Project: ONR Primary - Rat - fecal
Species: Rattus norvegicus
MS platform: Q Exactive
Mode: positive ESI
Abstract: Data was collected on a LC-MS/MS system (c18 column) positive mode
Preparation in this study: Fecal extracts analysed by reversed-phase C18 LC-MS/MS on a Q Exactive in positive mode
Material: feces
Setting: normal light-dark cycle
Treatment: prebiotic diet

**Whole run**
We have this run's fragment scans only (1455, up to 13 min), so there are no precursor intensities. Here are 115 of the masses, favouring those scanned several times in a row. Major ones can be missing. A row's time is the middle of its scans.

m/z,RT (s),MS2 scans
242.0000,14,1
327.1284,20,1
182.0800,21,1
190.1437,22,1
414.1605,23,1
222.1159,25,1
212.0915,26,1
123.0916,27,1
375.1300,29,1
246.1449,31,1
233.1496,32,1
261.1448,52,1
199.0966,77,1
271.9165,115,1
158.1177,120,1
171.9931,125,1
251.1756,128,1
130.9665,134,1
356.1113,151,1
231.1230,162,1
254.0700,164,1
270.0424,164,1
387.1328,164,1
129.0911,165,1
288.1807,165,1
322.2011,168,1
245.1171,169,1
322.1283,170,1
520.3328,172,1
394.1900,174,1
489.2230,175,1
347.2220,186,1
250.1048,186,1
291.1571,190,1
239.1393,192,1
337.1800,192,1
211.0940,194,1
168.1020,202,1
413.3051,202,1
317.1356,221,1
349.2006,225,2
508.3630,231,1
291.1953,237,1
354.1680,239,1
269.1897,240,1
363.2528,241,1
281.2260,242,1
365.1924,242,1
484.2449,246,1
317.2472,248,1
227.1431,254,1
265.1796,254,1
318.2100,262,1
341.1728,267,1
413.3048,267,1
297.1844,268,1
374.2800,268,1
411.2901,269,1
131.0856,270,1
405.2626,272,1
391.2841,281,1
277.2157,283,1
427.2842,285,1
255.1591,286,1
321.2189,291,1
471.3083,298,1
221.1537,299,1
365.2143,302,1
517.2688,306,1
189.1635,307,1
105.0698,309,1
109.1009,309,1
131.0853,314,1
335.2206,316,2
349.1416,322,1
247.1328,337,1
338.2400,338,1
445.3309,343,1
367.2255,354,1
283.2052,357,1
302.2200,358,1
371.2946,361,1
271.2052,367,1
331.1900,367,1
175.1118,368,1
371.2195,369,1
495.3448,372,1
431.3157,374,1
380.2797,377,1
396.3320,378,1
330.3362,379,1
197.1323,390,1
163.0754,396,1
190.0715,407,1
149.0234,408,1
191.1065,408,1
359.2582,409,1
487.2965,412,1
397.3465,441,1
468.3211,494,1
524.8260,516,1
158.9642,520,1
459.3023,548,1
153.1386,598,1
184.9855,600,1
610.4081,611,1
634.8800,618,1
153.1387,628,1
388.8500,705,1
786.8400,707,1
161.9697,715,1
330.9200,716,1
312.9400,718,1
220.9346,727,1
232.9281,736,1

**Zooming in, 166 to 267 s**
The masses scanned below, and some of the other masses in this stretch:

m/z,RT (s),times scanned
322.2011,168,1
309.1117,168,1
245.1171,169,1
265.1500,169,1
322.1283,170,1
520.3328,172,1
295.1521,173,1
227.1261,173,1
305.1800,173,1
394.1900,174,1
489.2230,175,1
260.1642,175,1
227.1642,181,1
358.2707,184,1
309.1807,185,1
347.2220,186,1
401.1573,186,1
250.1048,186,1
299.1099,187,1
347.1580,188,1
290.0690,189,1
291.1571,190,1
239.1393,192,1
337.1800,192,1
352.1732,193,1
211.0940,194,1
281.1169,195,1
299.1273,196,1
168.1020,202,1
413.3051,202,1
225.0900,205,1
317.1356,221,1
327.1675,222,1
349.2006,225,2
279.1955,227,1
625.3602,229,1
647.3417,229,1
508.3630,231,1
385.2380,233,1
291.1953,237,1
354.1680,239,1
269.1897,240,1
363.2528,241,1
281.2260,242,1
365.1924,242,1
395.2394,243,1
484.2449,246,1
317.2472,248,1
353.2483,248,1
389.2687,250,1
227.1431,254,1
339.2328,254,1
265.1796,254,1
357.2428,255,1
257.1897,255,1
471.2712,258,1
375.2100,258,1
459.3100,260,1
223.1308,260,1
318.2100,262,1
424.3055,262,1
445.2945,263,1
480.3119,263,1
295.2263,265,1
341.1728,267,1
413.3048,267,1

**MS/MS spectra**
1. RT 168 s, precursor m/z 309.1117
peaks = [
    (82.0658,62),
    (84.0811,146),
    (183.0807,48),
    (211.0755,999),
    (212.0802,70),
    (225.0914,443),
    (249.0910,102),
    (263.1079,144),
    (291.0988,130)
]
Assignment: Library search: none. Formula candidates: C11H21N2O6S+ 0.25. Neutral losses: C2H4O2 to 249.0910. By mass alone: 84.0811 C5H10N+, 82.0658 C5H8N+.

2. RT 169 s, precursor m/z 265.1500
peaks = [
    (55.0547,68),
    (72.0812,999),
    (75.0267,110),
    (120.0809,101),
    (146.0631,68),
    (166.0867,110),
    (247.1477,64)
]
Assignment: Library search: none. No confident formula. By mass alone: 120.0809 C8H10N+, 72.0812 C4H10N+, 55.0547 C4H7+.

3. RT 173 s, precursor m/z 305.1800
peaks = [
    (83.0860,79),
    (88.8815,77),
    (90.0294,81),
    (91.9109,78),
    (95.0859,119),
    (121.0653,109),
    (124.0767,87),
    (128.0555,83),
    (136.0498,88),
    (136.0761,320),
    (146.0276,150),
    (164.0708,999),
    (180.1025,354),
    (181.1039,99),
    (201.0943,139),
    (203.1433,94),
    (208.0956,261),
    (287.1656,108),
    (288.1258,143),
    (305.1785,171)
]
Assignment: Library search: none. No confident formula. By mass alone: 95.0859 C7H11+, 83.0860 C6H11+.

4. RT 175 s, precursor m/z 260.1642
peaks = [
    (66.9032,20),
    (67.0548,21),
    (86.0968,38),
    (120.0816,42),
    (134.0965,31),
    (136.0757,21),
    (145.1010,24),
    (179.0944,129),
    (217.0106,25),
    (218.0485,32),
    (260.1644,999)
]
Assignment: Best ion formula, uncertain: C16H22NO2+. Estimated probability 0.86.
Fragment ions: 67.0548 = C5H7+ (C11H15NO2 lost) | 86.0968 = C5H12N+ (C11H10O2 lost) | 120.0816 = C8H10N+ (C8H12O2 lost) | 134.0965 = C9H12N+ (C7H10O2 lost) | 136.0757 = C8H10NO+ (C8H12O lost) | 145.1010 = C11H13+ (C5H9NO2 lost) | 179.0944 = C10H13NO2+• | 260.1644 = C16H22NO2+ (precursor)

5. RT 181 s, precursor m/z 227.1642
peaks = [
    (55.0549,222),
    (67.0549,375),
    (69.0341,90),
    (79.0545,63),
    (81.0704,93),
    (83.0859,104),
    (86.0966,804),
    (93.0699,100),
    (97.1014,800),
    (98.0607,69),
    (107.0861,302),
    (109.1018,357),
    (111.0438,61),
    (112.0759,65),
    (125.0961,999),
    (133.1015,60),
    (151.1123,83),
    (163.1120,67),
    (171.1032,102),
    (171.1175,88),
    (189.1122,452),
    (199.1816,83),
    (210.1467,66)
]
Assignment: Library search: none. No confident formula. By mass alone: 151.1123 C10H15O+, 125.0961 C8H13O+, 109.1018 C8H13+, 107.0861 C8H11+, 97.1014 C7H13+, 93.0699 C7H9+, 83.0859 C6H11+, 81.0704 C6H9+, 79.0545 C6H7+, 69.0341 C4H5O+, 67.0549 C5H7+, 55.0549 C4H7+.

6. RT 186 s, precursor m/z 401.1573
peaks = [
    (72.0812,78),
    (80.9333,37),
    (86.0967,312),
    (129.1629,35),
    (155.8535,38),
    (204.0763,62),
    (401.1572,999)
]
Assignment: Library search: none. No confident formula. By mass alone: 86.0967 C5H12N+, 72.0812 C4H10N+.

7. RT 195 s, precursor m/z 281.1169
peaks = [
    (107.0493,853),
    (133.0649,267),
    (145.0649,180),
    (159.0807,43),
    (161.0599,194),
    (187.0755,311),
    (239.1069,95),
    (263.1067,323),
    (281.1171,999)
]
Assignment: Composition C18H17O3+; not identified further. Estimated probability 1.00.
Fragment ions: 107.0493 = C7H7O+ (C11H10O2 lost) | 133.0649 = C9H9O+ (C9H8O2 lost) | 145.0649 = C10H9O+ (C8H8O2 lost) | 159.0807 = C11H11O+ (C7H6O2 lost) | 161.0599 = C10H9O2+ (C8H8O lost) | 187.0755 = C12H11O2+ (C6H6O lost) | 239.1069 = C16H15O2+ (C2H2O lost) | 263.1067 = C18H15O2+ (H2O lost) | 281.1171 = C18H17O3+ (precursor)
Structure candidates, most likely first: Enterolactone, O=C1OCC(Cc2cccc(O)c2)C1Cc1cccc(O)c1 as [M+H-H2O]+ 0.24 | O=CC(=Cc1ccc(O)cc1)CC=Cc1ccc(O)cc1 as [M+H]+ 0.09 | something else 0.67

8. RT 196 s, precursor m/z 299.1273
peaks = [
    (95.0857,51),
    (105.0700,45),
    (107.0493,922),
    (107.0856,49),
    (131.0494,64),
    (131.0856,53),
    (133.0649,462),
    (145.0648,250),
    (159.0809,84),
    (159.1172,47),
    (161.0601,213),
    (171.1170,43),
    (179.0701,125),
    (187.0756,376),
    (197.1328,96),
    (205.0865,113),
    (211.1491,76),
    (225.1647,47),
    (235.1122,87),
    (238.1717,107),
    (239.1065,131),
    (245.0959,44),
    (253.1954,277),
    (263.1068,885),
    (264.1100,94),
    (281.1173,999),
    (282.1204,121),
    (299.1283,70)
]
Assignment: [M+H]+ of C18H18O4. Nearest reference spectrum Enterolactone, O=C1OCC(Cc2cccc(O)c2)C1Cc1cccc(O)c1; the fit is partial, so an isomer is as likely.
Fragment ions: 107.0493 = C7H7O+ (C11H12O3 lost) | 133.0649 = C9H9O+ (C9H10O3 lost) | 145.0648 = C10H9O+ (C8H10O3 lost) | 159.0809 = C11H11O+ (C7H8O3 lost) | 161.0601 = C10H9O2+ (C8H10O2 lost) | 179.0701 = C10H11O3+ (C8H8O lost) | 187.0756 = C12H11O2+ (C6H8O2 lost) | 205.0865 = C12H13O3+ (C6H6O lost) | 235.1122 = C17H15O+ (CH2O2 + H2O lost) | 239.1065 = C16H15O2+ (C2H4O2 lost) | 263.1068 = C18H15O2+ (2 H2O lost) | 281.1173 = C18H17O3+ (H2O lost) | 299.1283 = C18H19O4+ (precursor)

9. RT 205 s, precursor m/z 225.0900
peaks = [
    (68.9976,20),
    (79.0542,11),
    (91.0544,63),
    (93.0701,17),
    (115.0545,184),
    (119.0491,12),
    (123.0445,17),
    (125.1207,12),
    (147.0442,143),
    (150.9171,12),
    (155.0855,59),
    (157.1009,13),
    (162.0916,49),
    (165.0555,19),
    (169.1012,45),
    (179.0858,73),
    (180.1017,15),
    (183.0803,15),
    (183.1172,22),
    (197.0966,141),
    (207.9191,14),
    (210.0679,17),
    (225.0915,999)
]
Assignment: Ion C15H13O2+, likely [M+H]+ of C15H12O2; structure open. Estimated probability 0.74.
Fragment ions: 68.9976 = C3HO2+ (C12H12 lost) | 79.0542 = C6H7+ (C9H6O2 lost) | 91.0544 = C7H7+ (C8H6O2 lost) | 93.0701 = C7H9+ (C8H4O2 lost) | 115.0545 = C9H7+ (C6H6O2 lost) | 119.0491 = C8H7O+ (C7H6O lost) | 123.0445 = C7H7O2+ (C8H6 lost) | 147.0442 = C9H7O2+ (C6H6 lost) | 155.0855 = C12H11+ (C3H2O2 lost) | 169.1012 = C13H13+ (C2O2 lost) | 179.0858 = C14H11+ (CH2O2 lost) | 183.0803 = C13H11O+ (C2H2O lost) | 197.0966 = C14H13O+ (CO lost) | 225.0915 = C15H13O2+ (precursor)
Structure candidates for C15H12O2 [M+H]+, most likely first: 3-phenyl-4H-chromen-7-ol, Oc1ccc2c(c1)OC=C(c1ccccc1)C2 0.10 | 2-phenyl-2H-chromen-7-ol, Oc1ccc2c(c1)OC(c1ccccc1)C=C2 (in silico) 0.04 | something else 0.86

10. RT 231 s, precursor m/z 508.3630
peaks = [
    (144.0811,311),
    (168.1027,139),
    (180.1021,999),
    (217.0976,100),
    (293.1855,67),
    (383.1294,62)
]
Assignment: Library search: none. No confident formula. By mass alone: 168.1027 C9H14NO2+, 144.0811 C10H10N+.

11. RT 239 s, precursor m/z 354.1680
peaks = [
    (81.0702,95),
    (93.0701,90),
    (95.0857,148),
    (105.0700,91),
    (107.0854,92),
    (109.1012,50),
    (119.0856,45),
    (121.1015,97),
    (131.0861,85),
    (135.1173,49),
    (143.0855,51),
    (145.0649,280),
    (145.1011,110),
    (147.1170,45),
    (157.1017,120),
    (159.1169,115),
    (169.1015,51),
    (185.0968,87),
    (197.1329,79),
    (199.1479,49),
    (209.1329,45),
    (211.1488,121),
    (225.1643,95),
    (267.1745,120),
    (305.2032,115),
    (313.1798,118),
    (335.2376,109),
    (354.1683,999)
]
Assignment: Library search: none. Formula candidates: C14H29NO7P+ 0.20. By mass alone: 169.1015 C13H13+, 159.1169 C12H15+, 157.1017 C12H13+, 147.1170 C11H15+, 145.1011 C11H13+, 143.0855 C11H11+, 135.1173 C10H15+, 131.0861 C10H11+, 121.1015 C9H13+, 119.0856 C9H11+, 109.1012 C8H13+, 107.0854 C8H11+, 105.0700 C8H9+, 95.0857 C7H11+, 93.0701 C7H9+, 81.0702 C6H9+.

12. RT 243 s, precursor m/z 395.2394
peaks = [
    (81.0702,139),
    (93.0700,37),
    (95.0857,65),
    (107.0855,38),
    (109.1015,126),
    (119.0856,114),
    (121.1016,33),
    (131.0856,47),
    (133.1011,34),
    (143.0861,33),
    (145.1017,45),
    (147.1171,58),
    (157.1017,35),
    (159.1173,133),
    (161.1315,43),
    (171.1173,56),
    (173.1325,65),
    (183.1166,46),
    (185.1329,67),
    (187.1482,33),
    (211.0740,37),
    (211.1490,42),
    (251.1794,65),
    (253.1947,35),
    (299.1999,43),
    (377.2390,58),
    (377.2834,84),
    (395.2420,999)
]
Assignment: Ion C20H36NaO6+, likely [M+Na]+ of C20H36O6; structure open. Estimated probability 0.81.
Fragment ions: 81.0702 = C6H9+ | 93.0700 = C7H9+ | 95.0857 = C7H11+ | 107.0855 = C8H11+ | 109.1015 = C8H13+ | 119.0856 = C9H11+ | 121.1016 = C9H13+ | 131.0856 = C10H11+ | 133.1011 = C10H13+ | 143.0861 = C11H11+ | 145.1017 = C11H13+ | 147.1171 = C11H15+ | 157.1017 = C12H13+ | 159.1173 = C12H15+ | 171.1173 = C13H15+ | 173.1325 = C13H17+ | 183.1166 = C14H15+ | 185.1329 = C14H17+ | 187.1482 = C14H19+ | 211.1490 = C16H19+ | 251.1794 = C19H23+ | 253.1947 = C19H25+ | 299.1999 = C20H27O2+ | 395.2420 = C20H36NaO6+ (precursor)

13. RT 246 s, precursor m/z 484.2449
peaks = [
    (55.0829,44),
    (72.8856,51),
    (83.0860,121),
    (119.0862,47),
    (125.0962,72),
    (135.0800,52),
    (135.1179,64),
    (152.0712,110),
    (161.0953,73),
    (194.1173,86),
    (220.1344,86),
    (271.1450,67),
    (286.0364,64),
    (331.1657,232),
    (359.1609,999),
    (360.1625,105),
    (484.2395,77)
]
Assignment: Ion C26H34N3O6+, likely [M+H]+ of C26H33N3O6; structure open. Estimated probability 0.77.
Fragment ions: 83.0860 = C6H11+ | 119.0862 = C9H11+ | 125.0962 = C8H13O+ | 135.0800 = C9H11O+ | 135.1179 = C10H15+ | 152.0712 = C8H10NO2+ | 194.1173 = C11H16NO2+ | 220.1344 = C13H18NO2+ | 271.1450 = C16H19N2O2+ | 331.1657 = C18H23N2O4+ (C8H11NO2 lost) | 359.1609 = C19H23N2O5+ (C7H11NO lost) | 484.2395 = C26H34N3O6+ (precursor)

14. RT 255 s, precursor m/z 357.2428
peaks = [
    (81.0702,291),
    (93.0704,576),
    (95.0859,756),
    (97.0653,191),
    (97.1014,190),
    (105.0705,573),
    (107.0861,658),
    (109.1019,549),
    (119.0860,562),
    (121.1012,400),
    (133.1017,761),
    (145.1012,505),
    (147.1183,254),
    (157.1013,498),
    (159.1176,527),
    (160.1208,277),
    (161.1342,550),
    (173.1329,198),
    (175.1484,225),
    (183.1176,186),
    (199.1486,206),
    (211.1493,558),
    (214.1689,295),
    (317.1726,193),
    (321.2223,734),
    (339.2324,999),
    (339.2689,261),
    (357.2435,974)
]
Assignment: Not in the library, but it fragments like 9-acetyl-17-hydroxy-10,14-dimethyl-20-oxahexacyclo[11.9.0.0<2,10>.0<4,9>.0<14, 19>.0<19,21>]docosane (CC(=O)C12CCCCC1CC1C3CC4OC45CC(O)CCC5(C)C3CCC12C) offset by -30.0470 = -C2H6. Likely C23H32O3, observed as [M+H]+. Treat the relationship as a lead only.
Fragment ions: 81.0702 = C6H9+ | 93.0704 = C7H9+ | 95.0859 = C7H11+ | 105.0705 = C8H9+ | 107.0861 = C8H11+ | 109.1019 = C8H13+ | 119.0860 = C9H11+ | 121.1012 = C9H13+ | 133.1017 = C10H13+ | 145.1012 = C11H13+ | 157.1013 = C12H13+ | 159.1176 = C12H15+ (C11H18O3 lost) | 173.1329 = C13H17+ (C10H16O3 lost) | 175.1484 = C13H19+ (C10H14O3 lost) | 183.1176 = C14H15+ (C9H18O3 lost) | 199.1486 = C15H19+ (C8H14O3 lost) | 211.1493 = C16H19+ (C7H14O3 lost) | 321.2223 = C23H29O+ (2 H2O lost) | 339.2324 = C23H31O2+ (H2O lost) | 357.2435 = C23H33O3+ (precursor)

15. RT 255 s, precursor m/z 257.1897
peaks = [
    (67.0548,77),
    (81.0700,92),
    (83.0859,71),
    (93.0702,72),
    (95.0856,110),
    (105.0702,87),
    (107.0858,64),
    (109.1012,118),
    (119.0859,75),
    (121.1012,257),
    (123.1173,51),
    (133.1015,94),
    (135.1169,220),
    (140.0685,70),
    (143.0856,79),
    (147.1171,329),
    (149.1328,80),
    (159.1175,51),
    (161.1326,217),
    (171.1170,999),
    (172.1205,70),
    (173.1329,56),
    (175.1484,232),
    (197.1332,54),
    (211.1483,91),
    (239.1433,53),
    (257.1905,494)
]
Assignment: Composition C18H25O+; not identified further. Estimated probability 0.98.
Fragment ions: 67.0548 = C5H7+ (C13H18O lost) | 81.0700 = C6H9+ (C12H16O lost) | 83.0859 = C6H11+ (C12H14O lost) | 93.0702 = C7H9+ (C11H16O lost) | 95.0856 = C7H11+ (C11H14O lost) | 105.0702 = C8H9+ (C10H16O lost) | 107.0858 = C8H11+ (C10H14O lost) | 109.1012 = C8H13+ (C10H12O lost) | 119.0859 = C9H11+ (C9H14O lost) | 121.1012 = C9H13+ (C9H12O lost) | 123.1173 = C9H15+ (C9H10O lost) | 133.1015 = C10H13+ (C8H12O lost) | 135.1169 = C10H15+ (C8H10O lost) | 143.0856 = C11H11+ (C7H14O lost) | 147.1171 = C11H15+ (C7H10O lost) | 149.1328 = C11H17+ (C7H8O lost) | 159.1175 = C12H15+ (C6H10O lost) | 161.1326 = C12H17+ (C6H8O lost) | 171.1170 = C13H15+ (C5H10O lost) | 173.1329 = C13H17+ (C5H8O lost) | 175.1484 = C13H19+ (C5H6O lost) | 197.1332 = C15H17+ (C3H8O lost) | 211.1483 = C16H19+ (C2H6O lost) | 257.1905 = C18H25O+ (precursor)

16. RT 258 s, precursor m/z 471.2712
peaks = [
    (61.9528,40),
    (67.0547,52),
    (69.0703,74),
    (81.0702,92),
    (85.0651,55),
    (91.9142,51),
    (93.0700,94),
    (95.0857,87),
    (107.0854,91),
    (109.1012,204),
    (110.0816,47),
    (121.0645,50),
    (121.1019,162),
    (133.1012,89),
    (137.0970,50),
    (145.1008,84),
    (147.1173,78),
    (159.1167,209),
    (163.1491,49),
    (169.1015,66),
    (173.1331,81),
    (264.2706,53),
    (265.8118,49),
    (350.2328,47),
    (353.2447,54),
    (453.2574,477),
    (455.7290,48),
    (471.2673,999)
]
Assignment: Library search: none. No confident formula. By mass alone: 173.1331 C13H17+, 169.1015 C13H13+, 159.1167 C12H15+, 147.1173 C11H15+, 145.1008 C11H13+, 133.1012 C10H13+, 121.1019 C9H13+, 109.1012 C8H13+, 107.0854 C8H11+, 95.0857 C7H11+, 93.0700 C7H9+, 85.0651 C5H9O+, 81.0702 C6H9+, 69.0703 C5H9+, 67.0547 C5H7+.

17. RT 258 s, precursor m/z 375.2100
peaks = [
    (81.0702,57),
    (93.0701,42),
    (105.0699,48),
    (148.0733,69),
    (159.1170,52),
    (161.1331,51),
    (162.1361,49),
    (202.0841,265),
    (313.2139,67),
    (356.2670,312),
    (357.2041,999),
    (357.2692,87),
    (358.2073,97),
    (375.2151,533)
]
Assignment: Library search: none. No confident formula. By mass alone: 161.1331 C12H17+, 159.1170 C12H15+, 81.0702 C6H9+.

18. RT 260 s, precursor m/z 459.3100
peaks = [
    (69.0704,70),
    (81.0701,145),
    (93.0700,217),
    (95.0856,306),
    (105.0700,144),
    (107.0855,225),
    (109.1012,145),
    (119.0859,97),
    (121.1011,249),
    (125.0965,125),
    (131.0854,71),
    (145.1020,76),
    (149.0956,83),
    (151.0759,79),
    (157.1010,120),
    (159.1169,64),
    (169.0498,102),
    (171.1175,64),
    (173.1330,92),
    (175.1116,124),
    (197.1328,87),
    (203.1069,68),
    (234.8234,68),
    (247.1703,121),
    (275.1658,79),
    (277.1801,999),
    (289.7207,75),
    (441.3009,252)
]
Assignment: Best ion formula, uncertain: C28H43O5+. Estimated probability 0.90.
Fragment ions: 69.0704 = C5H9+ | 81.0701 = C6H9+ | 93.0700 = C7H9+ | 95.0856 = C7H11+ | 105.0700 = C8H9+ | 107.0855 = C8H11+ | 109.1012 = C8H13+ | 119.0859 = C9H11+ | 121.1011 = C9H13+ | 125.0965 = C8H13O+ | 131.0854 = C10H11+ | 145.1020 = C11H13+ | 149.0956 = C10H13O+ | 151.0759 = C9H11O2+ | 157.1010 = C12H13+ | 159.1169 = C12H15+ | 169.0498 = C8H9O4+ | 171.1175 = C13H15+ | 173.1330 = C13H17+ | 175.1116 = C12H15O+ | 197.1328 = C15H17+ | 203.1069 = C13H15O2+ | 247.1703 = C16H23O2+ | 277.1801 = C17H25O3+ (C11H18O2 lost) | 441.3009 = C28H41O4+ (H2O lost)

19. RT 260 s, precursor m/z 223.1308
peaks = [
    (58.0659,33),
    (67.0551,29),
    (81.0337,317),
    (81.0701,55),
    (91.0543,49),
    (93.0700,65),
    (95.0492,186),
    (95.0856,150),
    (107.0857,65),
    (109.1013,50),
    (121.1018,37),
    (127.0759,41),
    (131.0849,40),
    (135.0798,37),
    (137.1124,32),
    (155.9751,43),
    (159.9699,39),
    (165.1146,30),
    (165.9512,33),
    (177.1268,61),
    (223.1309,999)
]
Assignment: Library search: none. No confident formula. By mass alone: 127.0759 C7H11O2+, 109.1013 C8H13+, 95.0856 C7H11+, 81.0701 C6H9+, 58.0659 C3H8N+.

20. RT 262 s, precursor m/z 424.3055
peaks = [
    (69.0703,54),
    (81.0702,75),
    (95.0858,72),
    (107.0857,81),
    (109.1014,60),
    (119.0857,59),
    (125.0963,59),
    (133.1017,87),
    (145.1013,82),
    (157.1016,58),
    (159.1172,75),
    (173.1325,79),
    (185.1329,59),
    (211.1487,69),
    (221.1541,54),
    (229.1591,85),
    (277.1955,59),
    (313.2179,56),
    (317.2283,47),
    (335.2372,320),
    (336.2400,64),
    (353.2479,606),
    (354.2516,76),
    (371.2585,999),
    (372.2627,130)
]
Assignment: Level 3: C24H38O5 | [M+NH4]+ | 3-Dehydrocholic acid or isomer | CC(CCC(=O)O)C1CCC2C3C(O)CC4CC(=O)CCC4(C)C3CC(O)C12C. Belongs to Steroids and steroid derivatives.
Fragment ions: 81.0702 = C6H9+ | 95.0858 = C7H11+ | 107.0857 = C8H11+ | 119.0857 = C9H11+ | 133.1017 = C10H13+ | 145.1013 = C11H13+ | 157.1016 = C12H13+ | 159.1172 = C12H15+ | 173.1325 = C13H17+ | 185.1329 = C14H17+ | 211.1487 = C16H19+ | 335.2372 = C24H31O+ | 353.2479 = C24H33O2+ | 371.2585 = C24H35O3+ (2 H2O + NH3 lost)

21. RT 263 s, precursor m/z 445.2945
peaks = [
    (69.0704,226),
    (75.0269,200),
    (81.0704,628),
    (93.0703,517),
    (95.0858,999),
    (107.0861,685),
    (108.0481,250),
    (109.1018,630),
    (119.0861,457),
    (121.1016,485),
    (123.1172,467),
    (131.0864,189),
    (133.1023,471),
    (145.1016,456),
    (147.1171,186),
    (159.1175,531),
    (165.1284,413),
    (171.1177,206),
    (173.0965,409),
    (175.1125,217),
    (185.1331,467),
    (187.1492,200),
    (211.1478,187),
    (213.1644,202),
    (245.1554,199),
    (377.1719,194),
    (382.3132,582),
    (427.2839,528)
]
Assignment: Composition C27H41O5+; not identified further. Estimated probability 0.99.
Fragment ions: 69.0704 = C5H9+ | 81.0704 = C6H9+ | 93.0703 = C7H9+ | 95.0858 = C7H11+ | 107.0861 = C8H11+ | 109.1018 = C8H13+ | 119.0861 = C9H11+ | 121.1016 = C9H13+ | 123.1172 = C9H15+ | 131.0864 = C10H11+ | 133.1023 = C10H13+ | 145.1016 = C11H13+ | 147.1171 = C11H15+ | 159.1175 = C12H15+ | 165.1284 = C11H17O+ | 171.1177 = C13H15+ | 173.0965 = C12H13O+ | 175.1125 = C12H15O+ | 185.1331 = C14H17+ | 187.1492 = C14H19+ | 211.1478 = C16H19+ | 213.1644 = C16H21+ | 427.2839 = C27H39O4+ (H2O lost)

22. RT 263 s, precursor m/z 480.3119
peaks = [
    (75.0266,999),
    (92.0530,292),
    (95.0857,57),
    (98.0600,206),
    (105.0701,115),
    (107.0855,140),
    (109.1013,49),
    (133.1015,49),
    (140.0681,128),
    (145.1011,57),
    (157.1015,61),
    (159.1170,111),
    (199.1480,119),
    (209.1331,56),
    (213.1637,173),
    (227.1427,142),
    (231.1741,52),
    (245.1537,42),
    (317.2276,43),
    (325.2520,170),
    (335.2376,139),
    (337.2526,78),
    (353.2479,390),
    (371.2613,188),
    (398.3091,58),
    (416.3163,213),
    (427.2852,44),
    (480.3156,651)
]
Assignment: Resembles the [M+H]+ spectrum of a known compound (CSCCNC1CCC2(C)C(C1)CC(O)C1C2CC(O)C2(C)C(C(C)CCC(=O)O)CCC12, m/z 482.3299); the precursor differs by -H2. That gives C27H45NO4S ([M+H]+). The scaffold is a hypothesis.
Fragment ions: 75.0266 = C3H7S+ | 92.0530 = C3H10NS+ | 95.0857 = C7H11+ | 105.0701 = C8H9+ | 107.0855 = C8H11+ | 109.1013 = C8H13+ | 133.1015 = C10H13+ | 145.1011 = C11H13+ | 157.1015 = C12H13+ | 159.1170 = C12H15+ | 199.1480 = C15H19+ | 209.1331 = C16H17+ | 213.1637 = C16H21+ | 227.1427 = C16H19O+ | 245.1537 = C16H21O2+ | 317.2276 = C24H29+ | 335.2376 = C24H31O+ | 337.2526 = C24H33O+ | 353.2479 = C24H33O2+ | 480.3156 = C27H46NO4S+ (precursor)

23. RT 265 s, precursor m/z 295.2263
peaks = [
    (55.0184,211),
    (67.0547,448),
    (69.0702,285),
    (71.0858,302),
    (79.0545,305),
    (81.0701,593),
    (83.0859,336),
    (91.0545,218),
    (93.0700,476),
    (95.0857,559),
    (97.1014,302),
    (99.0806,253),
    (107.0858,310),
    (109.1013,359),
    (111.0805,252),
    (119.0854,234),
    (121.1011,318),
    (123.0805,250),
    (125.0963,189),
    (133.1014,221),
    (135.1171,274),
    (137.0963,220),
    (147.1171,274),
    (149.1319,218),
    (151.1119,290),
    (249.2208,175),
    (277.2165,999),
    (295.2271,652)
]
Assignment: Composition C18H31O3+; not identified further. Estimated probability 1.00.
Fragment ions: 55.0184 = C3H3O+ | 67.0547 = C5H7+ | 69.0702 = C5H9+ | 71.0858 = C5H11+ | 79.0545 = C6H7+ | 81.0701 = C6H9+ | 83.0859 = C6H11+ | 91.0545 = C7H7+ | 93.0700 = C7H9+ | 95.0857 = C7H11+ | 97.1014 = C7H13+ (C11H18O3 lost) | 99.0806 = C6H11O+ (C12H20O2 lost) | 107.0858 = C8H11+ (C10H20O3 lost) | 109.1013 = C8H13+ (C10H18O3 lost) | 111.0805 = C7H11O+ (C11H20O2 lost) | 119.0854 = C9H11+ (C9H20O3 lost) | 121.1011 = C9H13+ (C9H18O3 lost) | 123.0805 = C8H11O+ (C10H20O2 lost) | 125.0963 = C8H13O+ (C10H18O2 lost) | 133.1014 = C10H13+ (C8H18O3 lost) | 135.1171 = C10H15+ (C8H16O3 lost) | 137.0963 = C9H13O+ (C9H18O2 lost) | 147.1171 = C11H15+ (C7H16O3 lost) | 149.1319 = C11H17+ (C7H14O3 lost) | 151.1119 = C10H15O+ (C8H16O2 lost) | 249.2208 = C17H29O+ (CH2O2 lost) | 277.2165 = C18H29O2+ (H2O lost) | 295.2271 = C18H31O3+ (precursor)

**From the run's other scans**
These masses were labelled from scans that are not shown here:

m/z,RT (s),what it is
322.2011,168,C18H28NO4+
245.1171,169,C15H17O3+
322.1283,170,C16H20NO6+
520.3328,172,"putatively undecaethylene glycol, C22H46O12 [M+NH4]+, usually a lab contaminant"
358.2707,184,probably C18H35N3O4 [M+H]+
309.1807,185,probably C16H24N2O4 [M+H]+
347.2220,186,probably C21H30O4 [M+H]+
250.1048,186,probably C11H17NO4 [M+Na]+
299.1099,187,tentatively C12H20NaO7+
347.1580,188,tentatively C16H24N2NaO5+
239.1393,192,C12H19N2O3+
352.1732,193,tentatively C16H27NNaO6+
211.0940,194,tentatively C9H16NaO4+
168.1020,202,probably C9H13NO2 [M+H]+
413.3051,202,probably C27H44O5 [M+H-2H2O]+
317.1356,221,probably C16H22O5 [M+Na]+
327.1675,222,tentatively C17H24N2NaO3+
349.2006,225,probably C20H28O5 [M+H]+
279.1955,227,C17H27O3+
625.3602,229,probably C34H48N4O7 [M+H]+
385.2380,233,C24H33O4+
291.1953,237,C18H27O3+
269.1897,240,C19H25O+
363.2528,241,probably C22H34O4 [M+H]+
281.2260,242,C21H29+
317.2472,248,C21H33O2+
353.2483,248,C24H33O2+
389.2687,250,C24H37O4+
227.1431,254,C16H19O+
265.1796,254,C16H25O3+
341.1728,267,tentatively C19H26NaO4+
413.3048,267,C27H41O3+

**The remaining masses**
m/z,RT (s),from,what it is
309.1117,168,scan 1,no label
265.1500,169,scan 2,no label
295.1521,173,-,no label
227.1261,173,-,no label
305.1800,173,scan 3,no label
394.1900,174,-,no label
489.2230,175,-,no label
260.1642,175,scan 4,tentatively C16H22NO2+
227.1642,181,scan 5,no label
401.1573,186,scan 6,no label
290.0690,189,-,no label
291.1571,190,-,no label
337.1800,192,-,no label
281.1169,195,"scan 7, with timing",probably [M+H-H2O]+ of the molecule that gives 299.1273 (tentatively Enterolactone or an isomer)
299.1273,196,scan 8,"tentatively Enterolactone or an isomer, C18H18O4 [M+H]+"
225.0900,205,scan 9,probably C15H12O2 [M+H]+
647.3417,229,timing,probably [M+Na]+ of the molecule that gives 625.3602 (C34H48N4O7)
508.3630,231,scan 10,no label
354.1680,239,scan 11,no label
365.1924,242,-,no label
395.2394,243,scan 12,probably C20H36O6 [M+Na]+
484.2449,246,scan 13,probably C26H33N3O6 [M+H]+
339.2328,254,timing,probably [M+H-H2O]+ of the molecule that gives 357.2428 (C23H32O3)
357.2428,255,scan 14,probably C23H32O3 [M+H]+
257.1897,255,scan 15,C18H25O+
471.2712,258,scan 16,no label
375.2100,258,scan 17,no label
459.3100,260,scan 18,tentatively C28H43O5+
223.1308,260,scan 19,no label
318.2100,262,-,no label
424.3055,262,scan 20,"tentatively 3-Dehydrocholic acid or an isomer, C24H38O5 [M+NH4]+"
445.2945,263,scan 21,C27H41O5+
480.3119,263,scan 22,probably C27H45NO4S [M+H]+
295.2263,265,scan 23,C18H31O3+

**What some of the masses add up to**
- At 196 s, 2 masses probably come from one molecule, tentatively Enterolactone or an isomer (C18H18O4): 299.1273 [M+H]+ and 281.1169 [M+H-H2O]+.
- At 229 s, 2 masses probably come from one molecule, C34H48N4O7: 625.3602 [M+H]+ and 647.3417 [M+Na]+.
- At 255 s, 2 masses probably come from one molecule, C23H32O3: 357.2428 [M+H]+ and 339.2328 [M+H-H2O]+.